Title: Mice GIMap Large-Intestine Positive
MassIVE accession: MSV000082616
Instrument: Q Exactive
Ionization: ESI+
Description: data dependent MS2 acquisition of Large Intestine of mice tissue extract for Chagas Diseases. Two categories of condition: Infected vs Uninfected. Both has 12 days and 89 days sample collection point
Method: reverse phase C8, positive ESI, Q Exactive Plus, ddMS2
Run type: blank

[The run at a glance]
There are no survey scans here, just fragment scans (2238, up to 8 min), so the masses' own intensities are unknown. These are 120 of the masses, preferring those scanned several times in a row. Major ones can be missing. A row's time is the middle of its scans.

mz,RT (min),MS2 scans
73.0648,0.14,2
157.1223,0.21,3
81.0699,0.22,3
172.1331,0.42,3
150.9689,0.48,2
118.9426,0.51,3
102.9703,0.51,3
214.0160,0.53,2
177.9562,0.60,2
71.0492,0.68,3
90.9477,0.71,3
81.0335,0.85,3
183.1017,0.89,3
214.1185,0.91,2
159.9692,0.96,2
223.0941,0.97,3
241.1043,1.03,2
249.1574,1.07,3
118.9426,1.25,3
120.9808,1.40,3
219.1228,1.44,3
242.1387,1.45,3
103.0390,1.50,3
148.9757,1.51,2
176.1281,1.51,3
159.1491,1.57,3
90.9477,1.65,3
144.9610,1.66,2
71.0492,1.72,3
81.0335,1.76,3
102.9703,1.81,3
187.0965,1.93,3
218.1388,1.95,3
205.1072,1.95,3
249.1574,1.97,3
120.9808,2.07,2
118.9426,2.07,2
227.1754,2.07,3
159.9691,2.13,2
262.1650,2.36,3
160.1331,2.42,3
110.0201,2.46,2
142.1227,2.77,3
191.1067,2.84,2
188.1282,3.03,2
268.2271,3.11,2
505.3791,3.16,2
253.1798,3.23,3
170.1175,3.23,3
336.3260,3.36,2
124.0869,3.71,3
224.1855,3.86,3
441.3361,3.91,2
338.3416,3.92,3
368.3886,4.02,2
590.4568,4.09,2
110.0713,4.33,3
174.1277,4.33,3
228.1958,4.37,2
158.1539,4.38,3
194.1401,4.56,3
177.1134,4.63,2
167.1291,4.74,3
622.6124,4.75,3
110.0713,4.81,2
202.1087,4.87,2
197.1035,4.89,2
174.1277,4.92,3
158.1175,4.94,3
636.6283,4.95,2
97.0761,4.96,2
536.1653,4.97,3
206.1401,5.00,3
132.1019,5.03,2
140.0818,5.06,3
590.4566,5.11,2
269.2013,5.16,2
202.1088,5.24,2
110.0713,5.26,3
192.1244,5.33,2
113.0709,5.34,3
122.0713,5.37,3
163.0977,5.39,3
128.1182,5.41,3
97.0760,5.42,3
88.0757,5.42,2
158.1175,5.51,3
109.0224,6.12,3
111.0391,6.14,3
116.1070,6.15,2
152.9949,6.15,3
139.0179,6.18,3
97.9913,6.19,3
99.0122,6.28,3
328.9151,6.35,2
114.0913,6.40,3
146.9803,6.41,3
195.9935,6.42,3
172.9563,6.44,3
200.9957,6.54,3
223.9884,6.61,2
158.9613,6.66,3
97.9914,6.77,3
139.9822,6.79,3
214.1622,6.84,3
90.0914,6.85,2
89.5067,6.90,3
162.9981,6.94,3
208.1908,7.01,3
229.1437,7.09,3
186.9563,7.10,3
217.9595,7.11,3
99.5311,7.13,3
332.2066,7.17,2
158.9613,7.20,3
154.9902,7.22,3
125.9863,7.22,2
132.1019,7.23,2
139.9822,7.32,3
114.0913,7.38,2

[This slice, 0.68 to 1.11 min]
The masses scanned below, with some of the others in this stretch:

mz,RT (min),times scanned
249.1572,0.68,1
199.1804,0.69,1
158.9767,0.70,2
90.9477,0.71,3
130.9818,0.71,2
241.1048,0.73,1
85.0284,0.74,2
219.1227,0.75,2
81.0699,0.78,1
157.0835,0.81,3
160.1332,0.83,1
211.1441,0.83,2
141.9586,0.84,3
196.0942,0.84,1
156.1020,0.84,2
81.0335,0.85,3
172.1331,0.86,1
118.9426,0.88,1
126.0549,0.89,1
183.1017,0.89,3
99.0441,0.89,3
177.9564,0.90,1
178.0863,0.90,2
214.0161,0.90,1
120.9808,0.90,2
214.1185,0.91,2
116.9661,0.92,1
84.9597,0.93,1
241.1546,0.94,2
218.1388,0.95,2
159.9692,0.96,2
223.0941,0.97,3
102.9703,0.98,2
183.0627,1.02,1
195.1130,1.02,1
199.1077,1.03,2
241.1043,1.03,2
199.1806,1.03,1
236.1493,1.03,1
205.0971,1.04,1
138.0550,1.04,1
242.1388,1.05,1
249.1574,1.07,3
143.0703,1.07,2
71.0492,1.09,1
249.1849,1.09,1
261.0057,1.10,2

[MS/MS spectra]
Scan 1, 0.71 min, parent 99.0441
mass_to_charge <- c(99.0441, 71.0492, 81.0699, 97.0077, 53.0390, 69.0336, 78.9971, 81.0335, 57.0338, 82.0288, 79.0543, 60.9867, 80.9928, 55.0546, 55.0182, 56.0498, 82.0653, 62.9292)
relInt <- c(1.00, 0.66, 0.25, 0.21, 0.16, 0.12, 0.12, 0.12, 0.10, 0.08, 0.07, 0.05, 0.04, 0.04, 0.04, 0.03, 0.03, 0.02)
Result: The ion is C5H7O2+.
Structure candidates for C5H6O2 [M+H]+, most likely first: Furfuryl alcohol, OCc1ccco1: 0.08; 2-oxopent-3-enal, CC=CC(=O)C=O: 0.06; 2H-pyran-5-one, O=C1C=CCOC1: 0.03; not listed: 0.83
Fragment ions: 99.0441 precursor; 81.0335 C5H5O+; 71.0492 C4H7O+; 69.0336 C4H5O+; 57.0338 C3H5O+; 55.0546 C4H7+; 55.0182 C3H3O+; 53.0390 C4H5+

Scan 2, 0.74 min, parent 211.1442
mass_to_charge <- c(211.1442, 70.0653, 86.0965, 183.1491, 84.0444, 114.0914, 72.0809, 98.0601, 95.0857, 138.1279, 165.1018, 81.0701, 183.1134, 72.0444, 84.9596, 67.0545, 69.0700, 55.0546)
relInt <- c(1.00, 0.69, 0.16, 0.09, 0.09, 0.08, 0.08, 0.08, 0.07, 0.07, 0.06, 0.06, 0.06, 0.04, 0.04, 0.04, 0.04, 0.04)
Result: The ion is C11H19N2O2+.
Fragment ions: 211.1442 precursor; 183.1491 C10H19N2O+; 183.1134 C9H15N2O2+; 165.1018 C9H13N2O+; 138.1279 C9H16N+; 114.0914 C6H12NO+; 98.0601 C5H8NO+; 95.0857 C7H11+; 86.0965 C5H12N+; 84.0444 C4H6NO+; 81.0701 C6H9+; 72.0809 C4H10N+; 72.0444 C3H6NO+; 70.0653 C4H8N+; 69.0700 C5H9+; 67.0545 C5H7+; 55.0546 C4H7+

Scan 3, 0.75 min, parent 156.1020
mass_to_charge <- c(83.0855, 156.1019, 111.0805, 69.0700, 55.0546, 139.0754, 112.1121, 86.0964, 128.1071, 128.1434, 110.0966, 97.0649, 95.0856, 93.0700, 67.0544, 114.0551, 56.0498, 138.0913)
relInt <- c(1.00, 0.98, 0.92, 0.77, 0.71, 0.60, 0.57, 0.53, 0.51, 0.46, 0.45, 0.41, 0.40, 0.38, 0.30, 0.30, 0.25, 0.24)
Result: The ion is C8H14NO2+.
Fragment ions: 156.1019 precursor; 139.0754 C8H11O2+; 138.0913 C8H12NO+; 128.1071 C7H14NO+; 114.0551 C5H8NO2+; 112.1121 C7H14N+; 111.0805 C7H11O+; 110.0966 C7H12N+; 97.0649 C6H9O+; 95.0856 C7H11+; 93.0700 C7H9+; 86.0964 C5H12N+; 83.0855 C6H11+; 69.0700 C5H9+; 67.0544 C5H7+; 56.0498 C3H6N+; 55.0546 C4H7+

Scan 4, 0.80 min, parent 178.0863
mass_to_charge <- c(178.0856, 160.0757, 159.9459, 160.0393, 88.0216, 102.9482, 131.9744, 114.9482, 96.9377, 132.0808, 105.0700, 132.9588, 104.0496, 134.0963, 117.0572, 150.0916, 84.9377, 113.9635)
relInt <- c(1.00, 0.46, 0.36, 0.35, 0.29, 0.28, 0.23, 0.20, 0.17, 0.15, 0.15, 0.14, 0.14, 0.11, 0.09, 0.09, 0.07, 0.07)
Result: Ion C10H12NO2+, likely [M+H]+ of C10H11NO2; structure open.

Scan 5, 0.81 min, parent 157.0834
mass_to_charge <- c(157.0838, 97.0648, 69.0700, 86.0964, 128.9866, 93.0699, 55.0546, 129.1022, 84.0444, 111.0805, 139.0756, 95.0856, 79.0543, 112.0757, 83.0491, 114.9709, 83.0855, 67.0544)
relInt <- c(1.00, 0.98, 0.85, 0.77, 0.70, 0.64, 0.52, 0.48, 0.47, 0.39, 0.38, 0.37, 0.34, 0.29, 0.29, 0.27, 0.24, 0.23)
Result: Fragments with one fitting formula: 112.0757 C6H10NO+, 84.0444 C4H6NO+, 83.0491 C5H7O+.

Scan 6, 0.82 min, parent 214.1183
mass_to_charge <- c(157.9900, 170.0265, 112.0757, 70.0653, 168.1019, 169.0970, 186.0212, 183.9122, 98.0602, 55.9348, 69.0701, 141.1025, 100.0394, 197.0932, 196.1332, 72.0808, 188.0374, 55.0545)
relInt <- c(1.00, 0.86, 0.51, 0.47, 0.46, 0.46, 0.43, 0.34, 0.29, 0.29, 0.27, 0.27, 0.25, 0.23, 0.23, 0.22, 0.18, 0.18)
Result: The ion is C9H16N3O3+.

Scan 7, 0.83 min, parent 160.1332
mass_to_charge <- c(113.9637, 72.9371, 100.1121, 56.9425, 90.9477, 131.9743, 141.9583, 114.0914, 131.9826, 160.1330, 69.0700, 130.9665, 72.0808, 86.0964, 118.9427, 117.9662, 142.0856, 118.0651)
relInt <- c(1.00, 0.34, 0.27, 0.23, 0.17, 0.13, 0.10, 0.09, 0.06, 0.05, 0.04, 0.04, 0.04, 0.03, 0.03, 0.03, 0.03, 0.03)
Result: Ion formula probably C8H18NO2+. Some main peaks are unassigned, so the spectrum may be mixed.

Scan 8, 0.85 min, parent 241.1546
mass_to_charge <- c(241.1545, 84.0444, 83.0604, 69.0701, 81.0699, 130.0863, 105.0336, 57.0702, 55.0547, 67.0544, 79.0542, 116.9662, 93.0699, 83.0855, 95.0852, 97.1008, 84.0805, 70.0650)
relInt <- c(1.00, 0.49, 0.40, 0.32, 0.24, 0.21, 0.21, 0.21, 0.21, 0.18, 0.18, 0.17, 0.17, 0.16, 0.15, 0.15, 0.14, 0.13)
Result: The ion is C12H21N2O3+.
Fragment ions: 241.1545 precursor; 130.0863 C6H12NO2+; 105.0336 C7H5O+; 97.1008 C7H13+; 95.0852 C7H11+; 93.0699 C7H9+; 84.0805 C5H10N+; 84.0444 C4H6NO+; 83.0855 C6H11+; 83.0604 C4H7N2+; 81.0699 C6H9+; 79.0542 C6H7+; 70.0650 C4H8N+; 69.0701 C5H9+; 67.0544 C5H7+; 57.0702 C4H9+; 55.0547 C4H7+

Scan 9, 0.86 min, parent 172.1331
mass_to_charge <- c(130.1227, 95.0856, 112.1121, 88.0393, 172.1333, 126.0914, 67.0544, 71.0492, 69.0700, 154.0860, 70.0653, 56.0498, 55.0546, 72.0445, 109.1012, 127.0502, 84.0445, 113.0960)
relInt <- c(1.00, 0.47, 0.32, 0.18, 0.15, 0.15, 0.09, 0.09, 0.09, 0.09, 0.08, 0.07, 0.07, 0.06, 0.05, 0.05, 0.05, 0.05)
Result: The ion is C9H18NO2+.
Fragment ions: 172.1333 precursor; 130.1227 C7H16NO+; 126.0914 C7H12NO+; 113.0960 C7H13O+; 112.1121 C7H14N+; 109.1012 C8H13+; 95.0856 C7H11+; 88.0393 C3H6NO2+; 84.0445 C4H6NO+; 72.0445 C3H6NO+; 71.0492 C4H7O+; 70.0653 C4H8N+; 69.0700 C5H9+; 67.0544 C5H7+; 56.0498 C3H6N+; 55.0546 C4H7+

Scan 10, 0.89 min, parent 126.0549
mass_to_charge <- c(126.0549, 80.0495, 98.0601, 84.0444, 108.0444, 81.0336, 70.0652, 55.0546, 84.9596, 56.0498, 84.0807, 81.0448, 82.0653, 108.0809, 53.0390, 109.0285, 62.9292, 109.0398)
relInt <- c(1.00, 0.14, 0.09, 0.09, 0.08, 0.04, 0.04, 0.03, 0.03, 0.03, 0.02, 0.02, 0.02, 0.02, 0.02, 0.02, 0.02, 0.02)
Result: The ion is C6H8NO2+. Possibly formed in the source.
Fragment ions: 126.0549 precursor; 109.0285 C6H5O2+; 108.0444 C6H6NO+; 98.0601 C5H8NO+; 84.0444 C4H6NO+; 82.0653 C5H8N+; 81.0336 C5H5O+; 80.0495 C5H6N+; 70.0652 C4H8N+; 56.0498 C3H6N+; 55.0546 C4H7+; 53.0390 C4H5+

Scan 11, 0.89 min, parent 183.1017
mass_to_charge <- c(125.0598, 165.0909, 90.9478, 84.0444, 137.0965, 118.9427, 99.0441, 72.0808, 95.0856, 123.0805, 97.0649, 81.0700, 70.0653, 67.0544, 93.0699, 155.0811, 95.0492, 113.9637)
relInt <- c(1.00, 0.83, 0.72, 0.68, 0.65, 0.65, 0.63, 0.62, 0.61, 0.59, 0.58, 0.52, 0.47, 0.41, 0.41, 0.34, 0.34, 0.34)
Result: Mass differences fit H2O to 165.0909, CH2O2 to 137.0965, C2H4O2 to 123.0805. Fragments with one fitting formula: 155.0811 C7H11N2O2+, 137.0965 C9H13O+, 125.0598 C7H9O2+, 123.0805 C8H11O+, 99.0441 C5H7O2+, 97.0649 C6H9O+, 95.0856 C7H11+, 95.0492 C6H7O+, 93.0699 C7H9+, 81.0700 C6H9+, 72.0808 C4H10N+, 67.0544 C5H7+.

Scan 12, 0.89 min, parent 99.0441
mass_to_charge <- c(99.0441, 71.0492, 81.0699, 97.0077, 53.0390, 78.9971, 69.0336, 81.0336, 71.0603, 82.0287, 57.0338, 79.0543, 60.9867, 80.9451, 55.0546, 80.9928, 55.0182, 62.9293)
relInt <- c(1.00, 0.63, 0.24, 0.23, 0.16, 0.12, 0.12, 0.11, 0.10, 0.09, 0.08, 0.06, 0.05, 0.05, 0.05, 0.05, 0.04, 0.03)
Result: The ion is C5H7O2+.
Structure candidates for C5H6O2 [M+H]+, most likely first: Furfuryl alcohol, OCc1ccco1: 0.08; 2-oxopent-3-enal, CC=CC(=O)C=O: 0.06; 2H-pyran-5-one, O=C1C=CCOC1: 0.03; not listed: 0.83
Fragment ions: 99.0441 precursor; 81.0336 C5H5O+; 71.0492 C4H7O+; 69.0336 C4H5O+; 57.0338 C3H5O+; 55.0546 C4H7+; 55.0182 C3H3O+; 53.0390 C4H5+

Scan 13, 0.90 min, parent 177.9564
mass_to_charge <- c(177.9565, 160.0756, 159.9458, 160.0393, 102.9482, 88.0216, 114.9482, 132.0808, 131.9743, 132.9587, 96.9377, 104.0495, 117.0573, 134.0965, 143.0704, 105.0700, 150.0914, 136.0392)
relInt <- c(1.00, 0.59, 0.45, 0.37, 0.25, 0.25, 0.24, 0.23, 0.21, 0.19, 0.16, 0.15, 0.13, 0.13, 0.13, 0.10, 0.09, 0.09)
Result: Reads as iron adduct ion (FeC3H6O5+).

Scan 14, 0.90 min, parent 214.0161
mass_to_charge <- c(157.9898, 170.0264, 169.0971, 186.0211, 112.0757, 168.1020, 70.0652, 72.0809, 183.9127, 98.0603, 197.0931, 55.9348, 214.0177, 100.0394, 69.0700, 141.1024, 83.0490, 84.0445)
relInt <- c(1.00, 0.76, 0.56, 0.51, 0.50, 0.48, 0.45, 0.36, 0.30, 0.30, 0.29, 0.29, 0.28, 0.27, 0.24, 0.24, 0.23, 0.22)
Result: Mass differences fit CO to 186.0211, CO2 to 170.0264. Fragments with one fitting formula: 100.0394 C4H6NO2+, 84.0445 C4H6NO+, 83.0490 C5H7O+.

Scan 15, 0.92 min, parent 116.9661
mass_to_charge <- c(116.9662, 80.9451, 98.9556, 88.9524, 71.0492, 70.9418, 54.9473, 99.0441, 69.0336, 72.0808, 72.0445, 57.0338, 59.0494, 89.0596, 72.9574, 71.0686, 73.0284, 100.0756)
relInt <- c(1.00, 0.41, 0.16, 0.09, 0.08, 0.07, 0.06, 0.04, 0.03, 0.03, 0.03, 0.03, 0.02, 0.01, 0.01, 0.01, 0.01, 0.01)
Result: Mass differences fit H2O to 98.9556, 2 H2O to 80.9451.

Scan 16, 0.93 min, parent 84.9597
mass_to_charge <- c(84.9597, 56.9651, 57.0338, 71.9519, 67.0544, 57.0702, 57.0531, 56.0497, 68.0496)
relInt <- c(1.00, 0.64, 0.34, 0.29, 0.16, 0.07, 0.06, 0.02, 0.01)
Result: Mass differences fit CO to 56.9651.

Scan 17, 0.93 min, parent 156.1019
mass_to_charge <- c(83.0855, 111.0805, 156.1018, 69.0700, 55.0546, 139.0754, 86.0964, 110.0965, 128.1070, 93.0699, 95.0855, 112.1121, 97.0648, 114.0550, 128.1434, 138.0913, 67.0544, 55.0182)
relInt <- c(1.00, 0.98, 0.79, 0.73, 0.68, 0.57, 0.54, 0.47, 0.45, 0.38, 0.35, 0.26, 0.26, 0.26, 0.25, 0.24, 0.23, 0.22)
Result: The ion is C8H14NO2+.
Fragment ions: 156.1018 precursor; 139.0754 C8H11O2+; 138.0913 C8H12NO+; 128.1070 C7H14NO+; 114.0550 C5H8NO2+; 112.1121 C7H14N+; 111.0805 C7H11O+; 110.0965 C7H12N+; 97.0648 C6H9O+; 95.0855 C7H11+; 93.0699 C7H9+; 86.0964 C5H12N+; 83.0855 C6H11+; 69.0700 C5H9+; 67.0544 C5H7+; 55.0546 C4H7+; 55.0182 C3H3O+

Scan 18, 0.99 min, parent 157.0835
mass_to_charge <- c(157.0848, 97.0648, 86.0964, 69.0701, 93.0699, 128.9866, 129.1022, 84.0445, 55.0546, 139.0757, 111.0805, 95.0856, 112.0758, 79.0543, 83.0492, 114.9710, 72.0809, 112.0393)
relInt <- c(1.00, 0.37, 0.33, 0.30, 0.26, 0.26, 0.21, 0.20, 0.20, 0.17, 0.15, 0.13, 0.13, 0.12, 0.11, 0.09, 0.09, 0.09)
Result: Fragments with one fitting formula: 112.0758 C6H10NO+, 112.0393 C5H6NO2+, 84.0445 C4H6NO+, 83.0492 C5H7O+.

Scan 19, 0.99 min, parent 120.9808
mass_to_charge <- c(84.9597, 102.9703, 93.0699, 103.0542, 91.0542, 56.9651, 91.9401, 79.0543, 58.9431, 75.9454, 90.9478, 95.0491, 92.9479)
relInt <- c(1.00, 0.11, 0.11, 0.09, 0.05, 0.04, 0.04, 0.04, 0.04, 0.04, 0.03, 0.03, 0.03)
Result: Reads as inorganic or metal-containing ion.

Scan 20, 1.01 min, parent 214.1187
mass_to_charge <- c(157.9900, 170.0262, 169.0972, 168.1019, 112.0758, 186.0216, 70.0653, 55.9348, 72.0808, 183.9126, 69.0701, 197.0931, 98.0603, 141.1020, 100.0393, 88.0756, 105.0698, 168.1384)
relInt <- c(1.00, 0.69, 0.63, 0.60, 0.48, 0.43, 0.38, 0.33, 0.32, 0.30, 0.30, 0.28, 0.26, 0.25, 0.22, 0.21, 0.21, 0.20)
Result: The ion is C9H16N3O3+.
Fragment ions: 197.0931 C9H13N2O3+; 169.0972 C8H13N2O2+; 141.1020 C7H13N2O+; 112.0758 C6H10NO+; 105.0698 C8H9+; 100.0393 C4H6NO2+; 98.0603 C5H8NO+; 88.0756 C4H10NO+; 72.0808 C4H10N+; 70.0653 C4H8N+; 69.0701 C5H9+

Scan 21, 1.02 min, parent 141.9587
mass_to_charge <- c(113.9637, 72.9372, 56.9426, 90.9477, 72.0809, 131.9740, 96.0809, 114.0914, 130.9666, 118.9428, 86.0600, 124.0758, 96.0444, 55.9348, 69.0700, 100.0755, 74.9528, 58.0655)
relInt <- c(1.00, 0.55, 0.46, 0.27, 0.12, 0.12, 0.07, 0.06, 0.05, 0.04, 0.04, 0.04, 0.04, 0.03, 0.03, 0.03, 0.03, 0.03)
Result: Reads as inorganic or metal-containing ion.

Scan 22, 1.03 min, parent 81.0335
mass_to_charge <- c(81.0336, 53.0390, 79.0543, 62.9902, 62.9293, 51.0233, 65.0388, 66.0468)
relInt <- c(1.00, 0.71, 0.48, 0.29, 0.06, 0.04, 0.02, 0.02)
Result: The ion is C5H5O+.

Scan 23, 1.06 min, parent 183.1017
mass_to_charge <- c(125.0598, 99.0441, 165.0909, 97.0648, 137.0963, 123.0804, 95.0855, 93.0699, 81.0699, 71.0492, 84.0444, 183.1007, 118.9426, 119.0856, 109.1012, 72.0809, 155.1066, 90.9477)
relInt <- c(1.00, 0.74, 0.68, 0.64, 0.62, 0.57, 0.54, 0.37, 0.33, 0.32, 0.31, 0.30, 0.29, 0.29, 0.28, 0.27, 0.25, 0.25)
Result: Mass differences fit H2O to 165.0909, CH2O2 to 137.0963, C2H4O2 to 123.0804, CH2O2 + H2O to 119.0856. Fragments with one fitting formula: 155.1066 C9H15O2+, 137.0963 C9H13O+, 125.0598 C7H9O2+, 123.0804 C8H11O+, 119.0856 C9H11+, 109.1012 C8H13+, 99.0441 C5H7O2+, 97.0648 C6H9O+, 95.0855 C7H11+, 93.0699 C7H9+, 81.0699 C6H9+, 72.0809 C4H10N+, 71.0492 C4H7O+.

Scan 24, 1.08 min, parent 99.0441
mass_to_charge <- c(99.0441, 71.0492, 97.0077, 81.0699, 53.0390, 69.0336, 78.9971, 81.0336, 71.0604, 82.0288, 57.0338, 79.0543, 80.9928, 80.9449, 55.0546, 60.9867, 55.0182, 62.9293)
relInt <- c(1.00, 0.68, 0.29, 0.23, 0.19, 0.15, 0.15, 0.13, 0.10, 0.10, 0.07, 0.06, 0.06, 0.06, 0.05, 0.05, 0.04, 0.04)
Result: The ion is C5H7O2+.
Structure candidates for C5H6O2 [M+H]+, most likely first: Furfuryl alcohol, OCc1ccco1: 0.08; 2-oxopent-3-enal, CC=CC(=O)C=O: 0.06; 2H-pyran-5-one, O=C1C=CCOC1: 0.03; not listed: 0.83
Fragment ions: 99.0441 precursor; 81.0336 C5H5O+; 71.0492 C4H7O+; 69.0336 C4H5O+; 57.0338 C3H5O+; 55.0546 C4H7+; 55.0182 C3H3O+; 53.0390 C4H5+

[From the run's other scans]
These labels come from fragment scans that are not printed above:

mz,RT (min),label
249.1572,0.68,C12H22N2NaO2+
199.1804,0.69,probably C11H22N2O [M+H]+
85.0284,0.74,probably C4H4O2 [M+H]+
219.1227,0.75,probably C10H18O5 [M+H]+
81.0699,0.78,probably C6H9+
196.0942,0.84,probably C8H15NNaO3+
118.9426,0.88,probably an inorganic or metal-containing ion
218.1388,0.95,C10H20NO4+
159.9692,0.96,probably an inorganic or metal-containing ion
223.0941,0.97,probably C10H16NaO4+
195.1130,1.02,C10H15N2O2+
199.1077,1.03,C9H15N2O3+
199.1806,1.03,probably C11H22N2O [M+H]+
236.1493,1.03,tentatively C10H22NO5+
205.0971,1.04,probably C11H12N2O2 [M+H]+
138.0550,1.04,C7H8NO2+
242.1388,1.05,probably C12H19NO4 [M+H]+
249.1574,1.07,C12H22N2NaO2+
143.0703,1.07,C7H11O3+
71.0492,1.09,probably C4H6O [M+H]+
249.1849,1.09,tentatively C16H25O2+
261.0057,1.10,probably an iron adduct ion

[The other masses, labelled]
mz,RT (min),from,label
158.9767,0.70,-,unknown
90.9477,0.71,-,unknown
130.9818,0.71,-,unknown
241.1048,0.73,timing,probably [M+Na]+ of the molecule that gives 219.1227 (C10H18O5)
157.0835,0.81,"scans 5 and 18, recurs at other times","unknown (perhaps background, or a peak's tail)"
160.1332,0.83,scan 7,tentatively C8H18NO2+ (the spectrum may be mixed)
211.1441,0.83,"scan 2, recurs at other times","C11H19N2O2+ (perhaps background, or a peak's tail)"
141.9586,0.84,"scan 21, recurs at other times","probably an inorganic or metal-containing ion (perhaps background, or a peak's tail)"
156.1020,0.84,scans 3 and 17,C8H14NO2+
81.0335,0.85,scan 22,probably C5H5O+
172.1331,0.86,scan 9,C9H18NO2+
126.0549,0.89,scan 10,C6H8NO2+
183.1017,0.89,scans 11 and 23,unknown
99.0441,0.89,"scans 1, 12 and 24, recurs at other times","C5H7O2+ (perhaps background, or a peak's tail)"
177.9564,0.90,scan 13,probably an iron adduct ion
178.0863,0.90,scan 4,probably C10H11NO2 [M+H]+
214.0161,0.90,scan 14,unknown
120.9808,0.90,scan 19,probably an inorganic or metal-containing ion
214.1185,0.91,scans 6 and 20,probably C9H16N3O3+
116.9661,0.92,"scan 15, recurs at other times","unknown (perhaps background, or a peak's tail)"
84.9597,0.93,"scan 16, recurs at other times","unknown (perhaps background, or a peak's tail)"
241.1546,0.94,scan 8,C12H21N2O3+
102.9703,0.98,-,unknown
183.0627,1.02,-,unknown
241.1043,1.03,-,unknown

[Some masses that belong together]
- At 0.75 min, 2 masses probably come from one molecule, C10H18O5: 219.1227 [M+H]+ and 241.1048 [M+Na]+.